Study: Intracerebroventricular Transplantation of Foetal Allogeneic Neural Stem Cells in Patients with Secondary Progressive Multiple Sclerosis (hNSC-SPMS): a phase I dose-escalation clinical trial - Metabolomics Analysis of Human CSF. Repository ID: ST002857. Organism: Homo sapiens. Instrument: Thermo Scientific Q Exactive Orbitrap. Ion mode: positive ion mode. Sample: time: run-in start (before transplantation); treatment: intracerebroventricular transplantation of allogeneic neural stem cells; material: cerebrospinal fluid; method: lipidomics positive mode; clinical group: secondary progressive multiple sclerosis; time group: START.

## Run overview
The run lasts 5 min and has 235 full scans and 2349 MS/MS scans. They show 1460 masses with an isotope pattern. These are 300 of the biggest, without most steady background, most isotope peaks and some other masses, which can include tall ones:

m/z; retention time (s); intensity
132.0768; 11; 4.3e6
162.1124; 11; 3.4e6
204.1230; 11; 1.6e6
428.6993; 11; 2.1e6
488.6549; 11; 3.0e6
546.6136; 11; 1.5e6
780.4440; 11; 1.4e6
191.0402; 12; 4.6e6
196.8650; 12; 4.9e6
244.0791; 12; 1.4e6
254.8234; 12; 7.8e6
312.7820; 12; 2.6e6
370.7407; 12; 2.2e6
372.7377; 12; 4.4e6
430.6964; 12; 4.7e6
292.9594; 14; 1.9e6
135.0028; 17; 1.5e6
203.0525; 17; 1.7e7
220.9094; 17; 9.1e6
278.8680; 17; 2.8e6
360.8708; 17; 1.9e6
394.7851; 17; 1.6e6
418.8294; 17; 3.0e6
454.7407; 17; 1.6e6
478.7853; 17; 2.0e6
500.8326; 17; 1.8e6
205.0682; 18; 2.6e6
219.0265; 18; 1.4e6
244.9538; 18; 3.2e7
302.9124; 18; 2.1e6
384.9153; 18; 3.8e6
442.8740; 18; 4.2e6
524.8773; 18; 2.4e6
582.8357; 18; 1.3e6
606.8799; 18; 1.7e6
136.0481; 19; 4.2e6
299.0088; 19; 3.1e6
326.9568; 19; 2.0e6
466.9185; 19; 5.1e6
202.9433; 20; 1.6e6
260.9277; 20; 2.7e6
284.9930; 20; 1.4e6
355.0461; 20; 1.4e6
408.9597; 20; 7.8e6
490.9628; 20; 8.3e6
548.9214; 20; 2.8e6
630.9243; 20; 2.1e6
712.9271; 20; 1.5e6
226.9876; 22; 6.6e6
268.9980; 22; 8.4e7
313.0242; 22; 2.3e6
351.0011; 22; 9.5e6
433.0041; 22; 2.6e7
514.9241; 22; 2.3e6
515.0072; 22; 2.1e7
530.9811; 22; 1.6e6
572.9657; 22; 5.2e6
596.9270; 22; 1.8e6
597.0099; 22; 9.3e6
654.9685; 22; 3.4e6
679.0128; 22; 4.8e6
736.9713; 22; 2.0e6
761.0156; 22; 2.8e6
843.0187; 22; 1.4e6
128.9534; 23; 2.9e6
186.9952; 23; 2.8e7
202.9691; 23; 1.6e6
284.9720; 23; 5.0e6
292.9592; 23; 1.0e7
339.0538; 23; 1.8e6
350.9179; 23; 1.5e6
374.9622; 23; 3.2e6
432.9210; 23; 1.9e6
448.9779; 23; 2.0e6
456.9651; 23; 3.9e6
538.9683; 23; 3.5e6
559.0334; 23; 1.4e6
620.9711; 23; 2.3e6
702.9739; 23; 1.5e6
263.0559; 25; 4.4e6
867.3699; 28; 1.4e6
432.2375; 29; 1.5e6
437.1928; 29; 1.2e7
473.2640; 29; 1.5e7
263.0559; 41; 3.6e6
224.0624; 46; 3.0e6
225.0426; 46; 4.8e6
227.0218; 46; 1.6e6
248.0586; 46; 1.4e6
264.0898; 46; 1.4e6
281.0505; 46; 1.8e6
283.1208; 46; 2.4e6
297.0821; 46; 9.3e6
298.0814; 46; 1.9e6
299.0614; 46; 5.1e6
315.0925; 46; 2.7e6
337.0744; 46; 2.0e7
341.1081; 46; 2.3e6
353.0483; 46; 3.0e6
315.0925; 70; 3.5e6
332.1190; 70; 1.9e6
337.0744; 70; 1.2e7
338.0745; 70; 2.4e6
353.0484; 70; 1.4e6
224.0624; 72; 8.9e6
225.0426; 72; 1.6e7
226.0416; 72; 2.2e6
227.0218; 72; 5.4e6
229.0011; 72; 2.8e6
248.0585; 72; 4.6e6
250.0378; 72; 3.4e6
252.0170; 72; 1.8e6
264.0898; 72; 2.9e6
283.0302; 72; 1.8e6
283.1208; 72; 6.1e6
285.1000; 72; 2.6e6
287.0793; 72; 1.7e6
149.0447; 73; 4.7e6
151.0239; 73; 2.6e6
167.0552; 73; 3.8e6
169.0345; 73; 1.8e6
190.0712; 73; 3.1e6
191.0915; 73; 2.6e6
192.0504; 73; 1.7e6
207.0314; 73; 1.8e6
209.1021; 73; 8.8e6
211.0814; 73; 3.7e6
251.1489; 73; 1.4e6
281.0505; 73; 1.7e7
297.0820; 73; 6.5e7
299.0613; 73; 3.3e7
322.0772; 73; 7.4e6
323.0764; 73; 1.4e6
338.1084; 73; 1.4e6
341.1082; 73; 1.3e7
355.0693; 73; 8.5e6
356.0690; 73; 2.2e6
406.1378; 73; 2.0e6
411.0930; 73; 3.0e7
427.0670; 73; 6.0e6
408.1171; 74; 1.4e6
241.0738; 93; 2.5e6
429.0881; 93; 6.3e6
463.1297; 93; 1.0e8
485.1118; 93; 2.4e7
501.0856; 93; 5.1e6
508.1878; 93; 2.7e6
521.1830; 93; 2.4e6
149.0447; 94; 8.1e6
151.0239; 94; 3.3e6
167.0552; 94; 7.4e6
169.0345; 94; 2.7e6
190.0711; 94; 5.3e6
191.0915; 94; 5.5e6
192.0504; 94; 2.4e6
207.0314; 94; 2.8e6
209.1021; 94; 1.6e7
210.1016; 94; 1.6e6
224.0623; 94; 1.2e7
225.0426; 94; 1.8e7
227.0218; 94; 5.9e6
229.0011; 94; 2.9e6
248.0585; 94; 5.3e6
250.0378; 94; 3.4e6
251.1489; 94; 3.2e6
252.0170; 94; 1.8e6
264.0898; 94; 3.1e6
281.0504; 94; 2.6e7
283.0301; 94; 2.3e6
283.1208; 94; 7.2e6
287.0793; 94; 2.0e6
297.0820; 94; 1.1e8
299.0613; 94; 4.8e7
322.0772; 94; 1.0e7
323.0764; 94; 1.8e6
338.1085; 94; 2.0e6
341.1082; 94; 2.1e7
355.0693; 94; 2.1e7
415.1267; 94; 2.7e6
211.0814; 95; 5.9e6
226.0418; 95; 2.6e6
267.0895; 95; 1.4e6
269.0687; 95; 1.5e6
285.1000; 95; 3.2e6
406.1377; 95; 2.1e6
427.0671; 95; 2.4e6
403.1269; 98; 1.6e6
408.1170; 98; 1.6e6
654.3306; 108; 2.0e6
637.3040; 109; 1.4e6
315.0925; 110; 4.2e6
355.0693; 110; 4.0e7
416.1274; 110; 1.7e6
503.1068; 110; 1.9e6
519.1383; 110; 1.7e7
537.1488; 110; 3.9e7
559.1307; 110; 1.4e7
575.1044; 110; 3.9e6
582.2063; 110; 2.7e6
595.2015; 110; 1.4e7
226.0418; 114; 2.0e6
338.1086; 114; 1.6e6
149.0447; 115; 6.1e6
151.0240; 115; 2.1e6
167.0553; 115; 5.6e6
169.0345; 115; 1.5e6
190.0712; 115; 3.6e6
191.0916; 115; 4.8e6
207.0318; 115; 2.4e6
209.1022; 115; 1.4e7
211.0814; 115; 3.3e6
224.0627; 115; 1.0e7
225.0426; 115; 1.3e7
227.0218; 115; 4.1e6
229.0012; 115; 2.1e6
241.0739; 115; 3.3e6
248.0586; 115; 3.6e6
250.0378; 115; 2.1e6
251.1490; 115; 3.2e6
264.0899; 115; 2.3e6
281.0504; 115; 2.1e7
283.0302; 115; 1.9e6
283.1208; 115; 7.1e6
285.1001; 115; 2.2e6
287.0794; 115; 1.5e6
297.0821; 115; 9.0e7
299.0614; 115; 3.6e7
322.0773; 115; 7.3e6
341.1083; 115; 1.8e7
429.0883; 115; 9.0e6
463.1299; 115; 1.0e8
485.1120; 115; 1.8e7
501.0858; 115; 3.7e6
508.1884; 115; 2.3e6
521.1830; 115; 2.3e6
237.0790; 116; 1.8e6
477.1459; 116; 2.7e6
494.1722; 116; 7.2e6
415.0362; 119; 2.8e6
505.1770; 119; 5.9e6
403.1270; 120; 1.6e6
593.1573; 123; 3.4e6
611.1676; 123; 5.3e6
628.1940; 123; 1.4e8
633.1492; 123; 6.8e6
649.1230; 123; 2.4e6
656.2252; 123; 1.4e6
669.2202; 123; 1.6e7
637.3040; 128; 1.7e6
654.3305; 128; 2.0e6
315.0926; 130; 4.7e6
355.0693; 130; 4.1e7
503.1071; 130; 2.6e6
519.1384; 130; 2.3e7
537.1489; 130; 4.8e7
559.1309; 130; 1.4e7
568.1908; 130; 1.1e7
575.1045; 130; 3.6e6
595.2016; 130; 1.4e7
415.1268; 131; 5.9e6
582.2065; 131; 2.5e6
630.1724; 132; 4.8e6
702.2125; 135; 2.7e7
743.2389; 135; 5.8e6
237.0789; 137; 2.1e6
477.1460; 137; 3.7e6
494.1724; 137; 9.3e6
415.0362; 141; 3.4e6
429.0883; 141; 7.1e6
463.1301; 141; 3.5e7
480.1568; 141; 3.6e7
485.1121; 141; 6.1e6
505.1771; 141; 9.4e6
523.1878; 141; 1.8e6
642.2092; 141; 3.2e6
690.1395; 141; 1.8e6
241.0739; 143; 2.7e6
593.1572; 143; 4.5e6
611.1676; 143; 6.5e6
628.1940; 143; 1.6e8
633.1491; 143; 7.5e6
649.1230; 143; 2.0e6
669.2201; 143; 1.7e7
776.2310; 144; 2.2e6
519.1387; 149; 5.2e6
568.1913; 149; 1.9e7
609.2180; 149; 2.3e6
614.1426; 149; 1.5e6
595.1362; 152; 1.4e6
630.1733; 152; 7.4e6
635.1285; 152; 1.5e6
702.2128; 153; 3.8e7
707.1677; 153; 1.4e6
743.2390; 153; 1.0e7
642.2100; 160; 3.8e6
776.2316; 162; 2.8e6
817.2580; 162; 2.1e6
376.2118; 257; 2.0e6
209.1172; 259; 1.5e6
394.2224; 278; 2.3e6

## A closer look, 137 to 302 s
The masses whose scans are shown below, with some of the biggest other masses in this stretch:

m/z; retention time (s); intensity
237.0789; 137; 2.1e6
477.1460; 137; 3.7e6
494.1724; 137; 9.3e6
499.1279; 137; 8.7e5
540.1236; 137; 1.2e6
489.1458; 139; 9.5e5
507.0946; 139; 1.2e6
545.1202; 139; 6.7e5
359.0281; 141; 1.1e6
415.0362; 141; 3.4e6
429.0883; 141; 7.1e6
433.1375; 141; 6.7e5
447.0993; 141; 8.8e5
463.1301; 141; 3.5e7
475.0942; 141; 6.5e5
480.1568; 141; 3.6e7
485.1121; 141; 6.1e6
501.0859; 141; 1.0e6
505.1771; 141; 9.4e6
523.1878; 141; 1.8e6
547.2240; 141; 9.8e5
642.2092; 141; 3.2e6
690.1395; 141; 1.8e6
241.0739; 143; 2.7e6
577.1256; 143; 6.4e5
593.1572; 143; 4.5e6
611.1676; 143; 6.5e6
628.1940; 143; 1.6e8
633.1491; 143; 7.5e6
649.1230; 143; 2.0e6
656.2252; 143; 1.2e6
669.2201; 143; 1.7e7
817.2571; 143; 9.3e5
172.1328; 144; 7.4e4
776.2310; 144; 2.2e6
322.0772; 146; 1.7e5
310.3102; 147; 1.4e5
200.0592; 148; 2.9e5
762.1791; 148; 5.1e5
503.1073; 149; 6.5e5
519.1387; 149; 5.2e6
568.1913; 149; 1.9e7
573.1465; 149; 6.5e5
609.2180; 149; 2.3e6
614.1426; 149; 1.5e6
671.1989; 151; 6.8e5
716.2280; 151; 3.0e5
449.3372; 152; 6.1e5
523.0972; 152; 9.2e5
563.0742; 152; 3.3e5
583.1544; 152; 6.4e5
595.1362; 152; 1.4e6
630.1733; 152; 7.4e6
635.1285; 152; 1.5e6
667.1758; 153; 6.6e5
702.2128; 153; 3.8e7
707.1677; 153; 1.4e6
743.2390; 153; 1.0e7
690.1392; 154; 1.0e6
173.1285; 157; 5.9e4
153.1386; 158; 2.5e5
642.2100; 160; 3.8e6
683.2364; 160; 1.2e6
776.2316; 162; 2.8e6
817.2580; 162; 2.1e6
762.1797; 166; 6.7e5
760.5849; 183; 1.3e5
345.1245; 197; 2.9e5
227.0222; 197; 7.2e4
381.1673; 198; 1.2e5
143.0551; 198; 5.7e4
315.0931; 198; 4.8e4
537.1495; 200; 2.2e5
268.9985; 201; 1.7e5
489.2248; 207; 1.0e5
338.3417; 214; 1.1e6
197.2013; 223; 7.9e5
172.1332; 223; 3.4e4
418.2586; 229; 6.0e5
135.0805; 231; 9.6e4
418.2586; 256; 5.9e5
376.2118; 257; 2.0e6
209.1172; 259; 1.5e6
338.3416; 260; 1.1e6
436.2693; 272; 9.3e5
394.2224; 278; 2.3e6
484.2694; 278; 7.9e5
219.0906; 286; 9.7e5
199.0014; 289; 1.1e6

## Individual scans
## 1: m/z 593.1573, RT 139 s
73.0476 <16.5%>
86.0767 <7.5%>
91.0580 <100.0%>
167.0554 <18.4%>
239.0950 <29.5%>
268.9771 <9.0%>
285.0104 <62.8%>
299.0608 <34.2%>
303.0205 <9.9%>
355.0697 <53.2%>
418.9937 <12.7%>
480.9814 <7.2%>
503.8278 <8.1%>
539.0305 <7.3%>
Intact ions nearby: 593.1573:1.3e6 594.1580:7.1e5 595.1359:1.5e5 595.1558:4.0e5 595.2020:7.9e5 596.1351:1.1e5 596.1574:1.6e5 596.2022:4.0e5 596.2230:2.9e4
Reads as siloxane background ion.

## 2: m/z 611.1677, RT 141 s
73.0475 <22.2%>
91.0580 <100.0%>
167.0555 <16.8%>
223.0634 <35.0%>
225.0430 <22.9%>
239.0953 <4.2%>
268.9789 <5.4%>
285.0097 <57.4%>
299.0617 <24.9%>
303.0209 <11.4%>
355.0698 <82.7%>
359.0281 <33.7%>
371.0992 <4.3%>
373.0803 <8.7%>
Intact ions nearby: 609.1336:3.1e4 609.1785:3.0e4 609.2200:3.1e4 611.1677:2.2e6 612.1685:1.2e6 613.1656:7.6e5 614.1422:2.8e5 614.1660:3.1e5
Reads as siloxane background ion.

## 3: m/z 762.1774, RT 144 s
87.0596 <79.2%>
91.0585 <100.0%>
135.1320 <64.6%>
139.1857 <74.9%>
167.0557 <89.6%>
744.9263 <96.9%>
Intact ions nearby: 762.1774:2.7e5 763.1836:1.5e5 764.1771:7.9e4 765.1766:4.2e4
Reads as siloxane background ion. This scan alone may not settle the call.

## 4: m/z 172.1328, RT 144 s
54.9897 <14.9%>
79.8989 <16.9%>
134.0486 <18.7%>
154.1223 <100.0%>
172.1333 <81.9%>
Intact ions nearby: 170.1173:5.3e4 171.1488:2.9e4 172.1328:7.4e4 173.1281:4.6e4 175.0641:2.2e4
The ion is C9H18NO2+.
Peak formulas, by exact mass: 154.1223 C9H16NO+ (H2O lost); 172.1333 C9H18NO2+ precursor

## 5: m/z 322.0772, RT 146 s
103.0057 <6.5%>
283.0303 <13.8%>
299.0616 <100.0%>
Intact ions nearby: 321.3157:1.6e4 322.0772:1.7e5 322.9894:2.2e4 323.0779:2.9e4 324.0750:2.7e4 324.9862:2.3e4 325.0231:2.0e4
Reads as siloxane background ion. This scan alone may not settle the call.

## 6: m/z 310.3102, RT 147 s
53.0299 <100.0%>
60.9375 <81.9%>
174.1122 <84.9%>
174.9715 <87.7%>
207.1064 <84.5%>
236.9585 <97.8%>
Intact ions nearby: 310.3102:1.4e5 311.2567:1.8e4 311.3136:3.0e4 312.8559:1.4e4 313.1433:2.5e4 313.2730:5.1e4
The ion is C20H40NO+. This scan alone may not settle the call. Some main peaks are unassigned, so the spectrum may be mixed.

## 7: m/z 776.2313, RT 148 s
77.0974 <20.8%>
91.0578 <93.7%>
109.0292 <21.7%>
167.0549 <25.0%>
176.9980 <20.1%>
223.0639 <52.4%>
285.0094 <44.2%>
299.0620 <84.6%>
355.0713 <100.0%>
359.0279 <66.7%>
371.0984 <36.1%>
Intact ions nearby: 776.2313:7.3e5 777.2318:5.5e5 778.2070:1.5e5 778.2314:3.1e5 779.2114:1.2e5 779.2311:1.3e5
Reads as siloxane background ion.

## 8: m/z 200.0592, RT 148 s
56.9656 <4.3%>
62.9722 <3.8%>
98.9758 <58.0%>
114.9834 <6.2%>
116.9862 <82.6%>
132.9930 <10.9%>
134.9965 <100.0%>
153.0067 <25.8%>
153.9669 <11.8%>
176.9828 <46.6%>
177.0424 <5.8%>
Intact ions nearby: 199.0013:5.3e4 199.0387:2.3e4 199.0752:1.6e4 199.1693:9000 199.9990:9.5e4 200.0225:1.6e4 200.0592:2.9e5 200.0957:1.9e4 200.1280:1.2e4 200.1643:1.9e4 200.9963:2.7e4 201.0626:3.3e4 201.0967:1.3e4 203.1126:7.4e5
Reads as calcium adduct ion (CaC8H13N2Na+).

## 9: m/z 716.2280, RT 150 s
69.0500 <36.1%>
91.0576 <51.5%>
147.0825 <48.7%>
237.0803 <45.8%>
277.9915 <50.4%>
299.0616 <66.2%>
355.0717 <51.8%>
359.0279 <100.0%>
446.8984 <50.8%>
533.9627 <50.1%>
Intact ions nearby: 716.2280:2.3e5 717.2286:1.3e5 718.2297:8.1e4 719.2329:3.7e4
Reads as siloxane background ion. This scan alone may not settle the call.

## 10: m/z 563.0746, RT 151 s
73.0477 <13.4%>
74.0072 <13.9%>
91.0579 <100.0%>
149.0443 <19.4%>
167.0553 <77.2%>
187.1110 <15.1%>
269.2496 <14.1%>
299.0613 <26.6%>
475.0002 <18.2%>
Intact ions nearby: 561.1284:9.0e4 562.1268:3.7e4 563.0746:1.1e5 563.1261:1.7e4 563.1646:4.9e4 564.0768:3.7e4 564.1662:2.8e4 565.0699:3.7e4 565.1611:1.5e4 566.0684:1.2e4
Reads as siloxane background ion.

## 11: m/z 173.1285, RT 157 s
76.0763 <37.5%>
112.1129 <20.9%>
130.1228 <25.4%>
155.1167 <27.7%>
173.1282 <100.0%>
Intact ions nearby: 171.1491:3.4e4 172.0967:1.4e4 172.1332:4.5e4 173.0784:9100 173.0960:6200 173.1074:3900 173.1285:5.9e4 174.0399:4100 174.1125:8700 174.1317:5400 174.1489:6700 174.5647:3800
The ion is C8H17N2O2+.
Peak formulas, by exact mass: 76.0763 C3H10NO+ (C5H7NO lost); 112.1129 C7H14N+ (CH3NO2 lost); 130.1228 C7H16NO+ (HNCO lost); 173.1282 C8H17N2O2+ precursor

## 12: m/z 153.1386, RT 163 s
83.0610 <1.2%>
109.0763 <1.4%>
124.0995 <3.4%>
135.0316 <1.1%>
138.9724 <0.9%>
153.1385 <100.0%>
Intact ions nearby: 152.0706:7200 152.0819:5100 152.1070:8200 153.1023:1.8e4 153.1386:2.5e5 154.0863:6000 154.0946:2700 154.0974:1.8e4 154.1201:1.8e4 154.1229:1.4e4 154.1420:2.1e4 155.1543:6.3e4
The ion is C9H17N2+.
Peak formulas, by exact mass: 83.0610 C4H7N2+ (C5H10 lost); 109.0763 C6H9N2+ (C3H8 lost); 153.1385 C9H17N2+ precursor

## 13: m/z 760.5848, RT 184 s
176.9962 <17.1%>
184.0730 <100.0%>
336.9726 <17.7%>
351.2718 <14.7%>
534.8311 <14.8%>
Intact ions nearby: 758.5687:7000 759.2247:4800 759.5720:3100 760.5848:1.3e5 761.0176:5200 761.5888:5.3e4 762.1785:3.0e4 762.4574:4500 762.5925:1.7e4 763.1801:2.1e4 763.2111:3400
Level 3: PC 34:1 | C42H82NO8P | [M+H]+.
Peak formulas, by exact mass: 176.9962 C5H6O5P+; 184.0730 C5H15NO4P+; 351.2718 C25H35O+

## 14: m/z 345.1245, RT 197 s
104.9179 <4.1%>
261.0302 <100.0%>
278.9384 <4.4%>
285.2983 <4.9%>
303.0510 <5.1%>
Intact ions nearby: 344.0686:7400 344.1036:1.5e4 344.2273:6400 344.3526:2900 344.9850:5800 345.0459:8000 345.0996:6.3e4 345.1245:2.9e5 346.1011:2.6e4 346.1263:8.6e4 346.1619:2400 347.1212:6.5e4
Ranked ion formulas (unconfirmed): C19H22O4P+, score 0.20.

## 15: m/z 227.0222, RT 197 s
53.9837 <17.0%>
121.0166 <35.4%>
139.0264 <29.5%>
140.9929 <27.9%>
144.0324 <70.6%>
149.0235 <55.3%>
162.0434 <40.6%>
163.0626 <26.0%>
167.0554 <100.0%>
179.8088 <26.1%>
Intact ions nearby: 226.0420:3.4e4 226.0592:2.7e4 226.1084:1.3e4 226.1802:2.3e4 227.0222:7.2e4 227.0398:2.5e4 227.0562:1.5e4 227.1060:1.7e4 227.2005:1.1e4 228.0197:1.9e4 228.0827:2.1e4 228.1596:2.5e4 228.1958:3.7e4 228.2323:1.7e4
Reads as siloxane background ion. This scan alone may not settle the call. The spectrum may be mixed.

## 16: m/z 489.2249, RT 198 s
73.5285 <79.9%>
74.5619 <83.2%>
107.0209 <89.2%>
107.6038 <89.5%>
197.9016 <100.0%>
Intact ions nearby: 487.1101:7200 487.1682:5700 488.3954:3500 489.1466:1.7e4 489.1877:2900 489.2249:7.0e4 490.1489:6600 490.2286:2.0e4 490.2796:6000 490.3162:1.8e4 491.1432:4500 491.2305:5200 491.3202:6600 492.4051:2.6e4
The ion is C28H34NaO6+. This ion alone may not settle the call. Some main peaks are unassigned, so the spectrum may be mixed.

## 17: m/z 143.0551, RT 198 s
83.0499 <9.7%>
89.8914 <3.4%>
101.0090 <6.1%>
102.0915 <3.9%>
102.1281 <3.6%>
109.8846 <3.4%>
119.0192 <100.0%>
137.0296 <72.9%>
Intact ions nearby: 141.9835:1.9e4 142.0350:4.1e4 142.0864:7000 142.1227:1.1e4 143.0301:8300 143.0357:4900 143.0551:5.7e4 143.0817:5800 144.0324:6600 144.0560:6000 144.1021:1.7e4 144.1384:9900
Reads as magnesium adduct ion (MgC5H11O3+).

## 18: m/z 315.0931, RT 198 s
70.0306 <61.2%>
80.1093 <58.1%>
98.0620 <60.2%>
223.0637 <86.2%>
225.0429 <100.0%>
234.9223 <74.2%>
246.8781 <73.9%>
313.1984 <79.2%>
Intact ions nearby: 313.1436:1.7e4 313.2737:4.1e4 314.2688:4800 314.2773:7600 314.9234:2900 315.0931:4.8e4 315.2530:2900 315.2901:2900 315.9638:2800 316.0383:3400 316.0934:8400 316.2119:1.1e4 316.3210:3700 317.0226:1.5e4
Reads as siloxane background ion. This scan alone may not settle the call.

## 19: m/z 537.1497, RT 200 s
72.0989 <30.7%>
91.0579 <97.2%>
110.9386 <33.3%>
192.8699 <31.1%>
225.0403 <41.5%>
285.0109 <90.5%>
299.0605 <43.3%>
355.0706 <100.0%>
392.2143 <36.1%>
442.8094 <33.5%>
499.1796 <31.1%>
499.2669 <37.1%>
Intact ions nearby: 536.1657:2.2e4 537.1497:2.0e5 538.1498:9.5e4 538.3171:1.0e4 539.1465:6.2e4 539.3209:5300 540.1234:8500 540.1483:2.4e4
Reads as siloxane background ion. This scan alone may not settle the call.

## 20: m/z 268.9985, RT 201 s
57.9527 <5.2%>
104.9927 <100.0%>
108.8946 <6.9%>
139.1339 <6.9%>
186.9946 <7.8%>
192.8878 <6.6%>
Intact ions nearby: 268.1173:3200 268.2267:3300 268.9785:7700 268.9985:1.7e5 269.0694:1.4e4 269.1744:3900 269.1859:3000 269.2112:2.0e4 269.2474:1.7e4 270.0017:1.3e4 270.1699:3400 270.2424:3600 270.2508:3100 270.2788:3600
Reads as salt cluster ion (C6H9O6Na4+). This scan alone may not settle the call.

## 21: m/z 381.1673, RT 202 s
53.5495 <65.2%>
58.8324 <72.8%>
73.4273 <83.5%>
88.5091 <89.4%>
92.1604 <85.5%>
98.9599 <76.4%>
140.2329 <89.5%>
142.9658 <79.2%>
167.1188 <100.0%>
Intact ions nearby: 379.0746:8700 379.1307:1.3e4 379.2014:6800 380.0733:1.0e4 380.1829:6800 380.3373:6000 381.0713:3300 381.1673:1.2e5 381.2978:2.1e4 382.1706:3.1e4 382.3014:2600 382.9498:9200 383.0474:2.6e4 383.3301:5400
The ion is C21H26NaO5+. This ion alone may not settle the call. Some main peaks are unassigned, so the spectrum may be mixed.

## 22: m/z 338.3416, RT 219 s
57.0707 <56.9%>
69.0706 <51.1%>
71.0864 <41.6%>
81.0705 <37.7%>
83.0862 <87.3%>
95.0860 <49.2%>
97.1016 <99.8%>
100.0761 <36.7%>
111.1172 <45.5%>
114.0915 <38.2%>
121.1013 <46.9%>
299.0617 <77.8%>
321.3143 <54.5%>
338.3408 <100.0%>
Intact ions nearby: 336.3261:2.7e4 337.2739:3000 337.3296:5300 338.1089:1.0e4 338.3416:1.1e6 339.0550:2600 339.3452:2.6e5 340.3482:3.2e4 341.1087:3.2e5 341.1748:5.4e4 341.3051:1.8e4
[M+H]+ of FA 22:1 amide, C22H43NO.
Peak formulas, by exact mass: 57.0707 C4H9+; 69.0706 C5H9+; 71.0864 C5H11+; 81.0705 C6H9+; 83.0862 C6H11+; 95.0860 C7H11+; 97.1016 C7H13+; 100.0761 C5H10NO+; 111.1172 C8H15+; 114.0915 C6H12NO+; 121.1013 C9H13+; 321.3143 C22H41O+ (NH3 lost); 338.3408 C22H44NO+ precursor

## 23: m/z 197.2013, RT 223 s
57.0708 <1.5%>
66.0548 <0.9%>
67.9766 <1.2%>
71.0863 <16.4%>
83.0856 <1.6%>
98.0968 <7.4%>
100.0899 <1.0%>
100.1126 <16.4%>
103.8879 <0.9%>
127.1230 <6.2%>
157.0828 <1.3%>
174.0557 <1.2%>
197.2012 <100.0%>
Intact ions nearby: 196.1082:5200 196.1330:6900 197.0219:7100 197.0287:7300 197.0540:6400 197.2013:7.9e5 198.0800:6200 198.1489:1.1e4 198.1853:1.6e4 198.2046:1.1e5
The ion is C12H25N2+.
Peak formulas, by exact mass: 57.0708 C4H9+; 71.0863 C5H11+; 83.0856 C6H11+; 98.0968 C6H12N+ (C6H13N lost); 100.1126 C6H14N+ (C6H11N lost); 127.1230 C7H15N2+ (C5H10 lost); 197.2012 C12H25N2+ precursor

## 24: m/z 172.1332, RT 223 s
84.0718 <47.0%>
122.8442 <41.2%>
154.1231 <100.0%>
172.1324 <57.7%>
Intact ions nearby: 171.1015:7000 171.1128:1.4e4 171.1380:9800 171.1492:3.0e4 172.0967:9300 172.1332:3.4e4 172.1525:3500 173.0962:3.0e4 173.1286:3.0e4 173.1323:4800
The ion is C9H18NO2+.
Peak formulas, by exact mass: 154.1231 C9H16NO+ (H2O lost); 172.1324 C9H18NO2+ precursor

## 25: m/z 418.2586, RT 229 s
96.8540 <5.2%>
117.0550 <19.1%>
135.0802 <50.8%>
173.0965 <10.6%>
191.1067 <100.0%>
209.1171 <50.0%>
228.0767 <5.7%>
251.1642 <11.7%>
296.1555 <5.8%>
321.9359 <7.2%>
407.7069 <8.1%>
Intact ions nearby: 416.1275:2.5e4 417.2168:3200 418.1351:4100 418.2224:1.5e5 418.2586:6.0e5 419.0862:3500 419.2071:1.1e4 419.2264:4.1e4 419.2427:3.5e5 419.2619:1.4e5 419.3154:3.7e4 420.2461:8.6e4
C24H36NO5+; most likely C24H32O5 as [M+NH4]+. No structure assigned.
Peak formulas, by exact mass: 117.0550 C5H9O3+; 135.0802 C9H11O+; 173.0965 C12H13O+; 191.1067 C12H15O2+; 209.1171 C12H17O3+; 251.1642 C15H23O3+
Possible structures for C24H32O5 [M+NH4]+ (probability): CCCOCC(O)COc1ccc(C(C)(C)c2ccc(OCC3CO3)cc2)cc1: 0.27; CC(C)OCC(O)COc1ccc(C(C)(C)c2ccc(OCC3CO3)cc2)cc1 (in silico): 0.16; other: 0.57

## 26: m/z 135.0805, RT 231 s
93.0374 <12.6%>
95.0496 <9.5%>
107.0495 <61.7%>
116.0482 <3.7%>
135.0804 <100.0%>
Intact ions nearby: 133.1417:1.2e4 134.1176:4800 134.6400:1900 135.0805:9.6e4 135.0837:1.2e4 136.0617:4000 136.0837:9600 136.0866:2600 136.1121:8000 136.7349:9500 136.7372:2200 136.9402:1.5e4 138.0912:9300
The ion is C9H11O+. May be an in-source fragment.
Peak formulas, by exact mass: 95.0496 C6H7O+ (C3H4 lost); 107.0495 C7H7O+ (C2H4 lost); 135.0804 C9H11O+ precursor

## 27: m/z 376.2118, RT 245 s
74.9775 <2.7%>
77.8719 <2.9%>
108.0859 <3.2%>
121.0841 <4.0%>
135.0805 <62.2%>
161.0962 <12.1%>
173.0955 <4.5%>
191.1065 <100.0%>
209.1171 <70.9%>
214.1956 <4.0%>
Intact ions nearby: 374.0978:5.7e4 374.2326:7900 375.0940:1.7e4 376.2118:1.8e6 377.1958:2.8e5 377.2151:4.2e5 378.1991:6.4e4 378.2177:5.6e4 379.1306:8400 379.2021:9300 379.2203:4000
Bisphenol A (2,3-dihydroxypropyl) glycidyl ether, C21H26O5, [M+NH4]+, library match (level 2). SMILES C(Oc1ccc(C(C)(C)c2ccc(OCC(O)CO)cc2)cc1)C1CO1.
Peak formulas, by exact mass: 135.0805 C9H11O+; 161.0962 C11H13O+; 173.0955 C12H13O+; 191.1065 C12H15O2+ (*C(C)(C)c1ccc(OCC2CO2)cc1); 209.1171 C12H17O3+ (*C(C)(C)c1ccc(OCC(O)CO)cc1)

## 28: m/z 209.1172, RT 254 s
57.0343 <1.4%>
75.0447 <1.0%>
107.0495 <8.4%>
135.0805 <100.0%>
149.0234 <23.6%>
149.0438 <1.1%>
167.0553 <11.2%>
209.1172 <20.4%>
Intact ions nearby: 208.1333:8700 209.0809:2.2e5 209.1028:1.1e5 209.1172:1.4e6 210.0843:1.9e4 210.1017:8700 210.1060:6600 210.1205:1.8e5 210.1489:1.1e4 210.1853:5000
Elutes with scan 27, whose fragments include this mass, so it may be a piece broken off in the ion source. Without that clue: The ion is C12H17O3+. May be an in-source fragment.
Peak formulas, by exact mass: 107.0495 C7H7O+; 135.0805 C9H11O+ (C3H6O2 lost); 209.1172 C12H17O3+ precursor

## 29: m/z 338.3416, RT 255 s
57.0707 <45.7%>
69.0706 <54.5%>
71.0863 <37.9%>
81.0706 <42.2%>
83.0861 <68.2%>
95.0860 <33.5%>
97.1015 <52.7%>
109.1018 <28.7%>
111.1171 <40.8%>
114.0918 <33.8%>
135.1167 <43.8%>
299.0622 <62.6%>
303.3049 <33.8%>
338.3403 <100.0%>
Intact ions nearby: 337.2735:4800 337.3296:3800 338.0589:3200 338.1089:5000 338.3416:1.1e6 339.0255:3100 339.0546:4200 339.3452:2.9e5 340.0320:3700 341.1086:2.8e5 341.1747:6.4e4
[M+H]+ of FA 22:1 amide, C22H43NO.
Peak formulas, by exact mass: 57.0707 C4H9+; 69.0706 C5H9+; 71.0863 C5H11+; 81.0706 C6H9+; 83.0861 C6H11+; 95.0860 C7H11+; 97.1015 C7H13+; 109.1018 C8H13+; 111.1171 C8H15+; 114.0918 C6H12NO+; 135.1167 C10H15+; 303.3049 C22H39+ (H2O + NH3 lost); 338.3403 C22H44NO+ precursor

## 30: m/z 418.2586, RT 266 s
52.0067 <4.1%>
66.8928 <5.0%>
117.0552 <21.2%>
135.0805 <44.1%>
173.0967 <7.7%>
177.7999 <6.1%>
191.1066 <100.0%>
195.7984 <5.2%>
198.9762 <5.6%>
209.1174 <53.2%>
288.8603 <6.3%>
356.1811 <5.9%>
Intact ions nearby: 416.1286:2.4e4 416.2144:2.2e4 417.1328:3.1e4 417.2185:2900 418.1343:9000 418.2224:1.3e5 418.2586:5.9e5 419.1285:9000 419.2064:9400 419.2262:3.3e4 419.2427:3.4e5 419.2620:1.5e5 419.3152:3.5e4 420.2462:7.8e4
C24H36NO5+; most likely C24H32O5 as [M+NH4]+. No structure assigned. Likely class: Benzene and substituted derivatives.
Peak formulas, by exact mass: 117.0552 C5H9O3+; 135.0805 C9H11O+; 173.0967 C12H13O+; 191.1066 C12H15O2+; 209.1174 C12H17O3+
Possible structures for C24H32O5 [M+NH4]+ (probability): CCCOCC(O)COc1ccc(C(C)(C)c2ccc(OCC3CO3)cc2)cc1: 0.27; CC(C)OCC(O)COc1ccc(C(C)(C)c2ccc(OCC3CO3)cc2)cc1 (in silico): 0.16; other: 0.57

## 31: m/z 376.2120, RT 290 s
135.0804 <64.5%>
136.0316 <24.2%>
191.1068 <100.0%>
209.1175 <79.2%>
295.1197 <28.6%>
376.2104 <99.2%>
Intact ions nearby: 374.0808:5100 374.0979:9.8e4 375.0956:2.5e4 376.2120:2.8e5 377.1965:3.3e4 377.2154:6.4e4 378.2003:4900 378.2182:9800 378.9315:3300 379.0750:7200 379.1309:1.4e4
Likely Bisphenol A (2,3-dihydroxypropyl) glycidyl ether, CC(C)(c1ccc(OCC(O)CO)cc1)c1ccc(OCC2CO2)cc1 (C21H26O5, [M+NH4]+).
Peak formulas, by exact mass: 135.0804 C9H11O+; 191.1068 C12H15O2+ (*C(C)(C)c1ccc(OCC2CO2)cc1); 209.1175 C12H17O3+ (*C(C)(C)c1ccc(OCC(O)CO)cc1); 376.2104 C21H30NO5+ precursor
Possible structures for C21H26O5 [M+NH4]+ (probability): Bisphenol A (2,3-dihydroxypropyl) glycidyl ether, CC(C)(c1ccc(OCC(O)CO)cc1)c1ccc(OCC2CO2)cc1: 0.90; other: 0.10

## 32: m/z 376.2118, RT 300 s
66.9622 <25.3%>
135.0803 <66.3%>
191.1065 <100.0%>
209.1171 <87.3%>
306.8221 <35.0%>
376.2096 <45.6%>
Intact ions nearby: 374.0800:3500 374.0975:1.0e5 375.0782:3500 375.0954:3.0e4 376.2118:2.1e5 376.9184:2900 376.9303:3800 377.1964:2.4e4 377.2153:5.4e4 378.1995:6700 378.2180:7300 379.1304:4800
Tentatively Bisphenol A (2,3-dihydroxypropyl) glycidyl ether, CC(C)(c1ccc(OCC(O)CO)cc1)c1ccc(OCC2CO2)cc1 (C21H26O5, [M+NH4]+).
Peak formulas, by exact mass: 135.0803 C9H11O+; 191.1065 C12H15O2+; 209.1171 C12H17O3+; 376.2096 C21H30NO5+ precursor
Possible structures for C21H26O5 [M+NH4]+ (probability): Bisphenol A (2,3-dihydroxypropyl) glycidyl ether, CC(C)(c1ccc(OCC(O)CO)cc1)c1ccc(OCC2CO2)cc1: 0.62; other: 0.38

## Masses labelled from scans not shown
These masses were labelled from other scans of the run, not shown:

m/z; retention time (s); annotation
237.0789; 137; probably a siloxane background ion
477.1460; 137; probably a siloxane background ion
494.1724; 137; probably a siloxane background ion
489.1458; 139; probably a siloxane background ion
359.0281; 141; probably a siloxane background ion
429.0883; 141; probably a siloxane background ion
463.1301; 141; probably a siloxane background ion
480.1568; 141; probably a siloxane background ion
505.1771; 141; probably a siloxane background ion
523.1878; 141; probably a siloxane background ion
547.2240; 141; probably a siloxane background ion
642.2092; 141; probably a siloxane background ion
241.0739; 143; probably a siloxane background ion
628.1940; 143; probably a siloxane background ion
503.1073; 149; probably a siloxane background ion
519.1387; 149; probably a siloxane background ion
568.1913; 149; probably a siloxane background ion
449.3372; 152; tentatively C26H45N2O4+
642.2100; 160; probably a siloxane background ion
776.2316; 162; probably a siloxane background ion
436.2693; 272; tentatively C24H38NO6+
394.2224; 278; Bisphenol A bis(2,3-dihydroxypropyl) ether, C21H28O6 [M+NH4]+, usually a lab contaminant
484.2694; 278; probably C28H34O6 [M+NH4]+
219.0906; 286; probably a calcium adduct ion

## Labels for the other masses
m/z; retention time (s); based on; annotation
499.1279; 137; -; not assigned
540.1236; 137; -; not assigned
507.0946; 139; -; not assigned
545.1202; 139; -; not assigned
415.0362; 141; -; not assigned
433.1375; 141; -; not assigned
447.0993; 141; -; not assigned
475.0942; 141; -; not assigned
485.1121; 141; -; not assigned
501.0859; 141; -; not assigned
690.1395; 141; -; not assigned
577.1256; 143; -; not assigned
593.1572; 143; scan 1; probably a siloxane background ion
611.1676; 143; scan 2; probably a siloxane background ion
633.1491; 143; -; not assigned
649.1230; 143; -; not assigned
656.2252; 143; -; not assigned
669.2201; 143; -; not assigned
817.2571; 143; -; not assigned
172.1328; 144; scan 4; C9H18NO2+
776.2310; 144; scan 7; probably a siloxane background ion
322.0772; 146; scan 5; probably a siloxane background ion
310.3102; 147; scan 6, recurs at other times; probably C20H40NO+ (the spectrum may be mixed) (perhaps background, or a peak's tail)
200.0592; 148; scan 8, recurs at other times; probably a calcium adduct ion (perhaps background, or a peak's tail)
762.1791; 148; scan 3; probably a siloxane background ion
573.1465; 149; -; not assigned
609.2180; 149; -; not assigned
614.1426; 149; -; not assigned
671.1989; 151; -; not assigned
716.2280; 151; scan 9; probably a siloxane background ion
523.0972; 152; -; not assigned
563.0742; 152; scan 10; probably a siloxane background ion
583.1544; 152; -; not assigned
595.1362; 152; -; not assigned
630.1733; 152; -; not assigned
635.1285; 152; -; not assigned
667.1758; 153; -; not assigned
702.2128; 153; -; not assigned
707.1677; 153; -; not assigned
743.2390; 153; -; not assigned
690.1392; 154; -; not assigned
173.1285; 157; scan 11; C8H17N2O2+
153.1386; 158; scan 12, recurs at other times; C9H17N2+ (perhaps background, or a peak's tail)
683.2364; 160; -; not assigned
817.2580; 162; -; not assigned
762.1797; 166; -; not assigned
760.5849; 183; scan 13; PC 34:1, C42H82NO8P [M+H]+
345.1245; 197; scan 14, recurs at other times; not assigned (perhaps background, or a peak's tail)
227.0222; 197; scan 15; probably a siloxane background ion
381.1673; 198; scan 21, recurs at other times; probably C21H26NaO5+ (the spectrum may be mixed) (perhaps background, or a peak's tail)
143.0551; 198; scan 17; probably a magnesium adduct ion
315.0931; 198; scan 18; probably a siloxane background ion
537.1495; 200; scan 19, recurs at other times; probably a siloxane background ion (perhaps background, or a peak's tail)
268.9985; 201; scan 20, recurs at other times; probably a salt cluster ion (perhaps background, or a peak's tail)
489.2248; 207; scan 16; probably C28H34NaO6+ (the spectrum may be mixed)
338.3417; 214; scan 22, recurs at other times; FA 22:1 amide, C22H43NO [M+H]+, usually a lab contaminant (perhaps background, or a peak's tail)
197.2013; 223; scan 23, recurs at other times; C12H25N2+ (perhaps background, or a peak's tail)
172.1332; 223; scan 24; C9H18NO2+
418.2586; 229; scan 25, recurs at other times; probably C24H32O5 [M+NH4]+ (perhaps background, or a peak's tail)
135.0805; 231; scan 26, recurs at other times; C9H11O+ (perhaps background, or a peak's tail)
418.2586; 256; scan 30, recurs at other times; probably C24H32O5 [M+NH4]+ (perhaps background, or a peak's tail)
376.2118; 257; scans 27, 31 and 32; putatively Bisphenol A (2,3-dihydroxypropyl) glycidyl ether, C21H26O5 [M+NH4]+, usually a lab contaminant
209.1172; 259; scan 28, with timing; C12H17O3+, probably an in-source fragment of the molecule that gives 376.2118 (C21H26O5), usually a lab contaminant
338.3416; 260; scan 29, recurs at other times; FA 22:1 amide, C22H43NO [M+H]+, usually a lab contaminant (perhaps background, or a peak's tail)
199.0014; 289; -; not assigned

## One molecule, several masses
- At 257 s, 2 masses probably come from one molecule, putatively Bisphenol A (2,3-dihydroxypropyl) glycidyl ether (C21H26O5), usually a lab contaminant: 376.2118 [M+NH4]+ and 209.1172 fragment.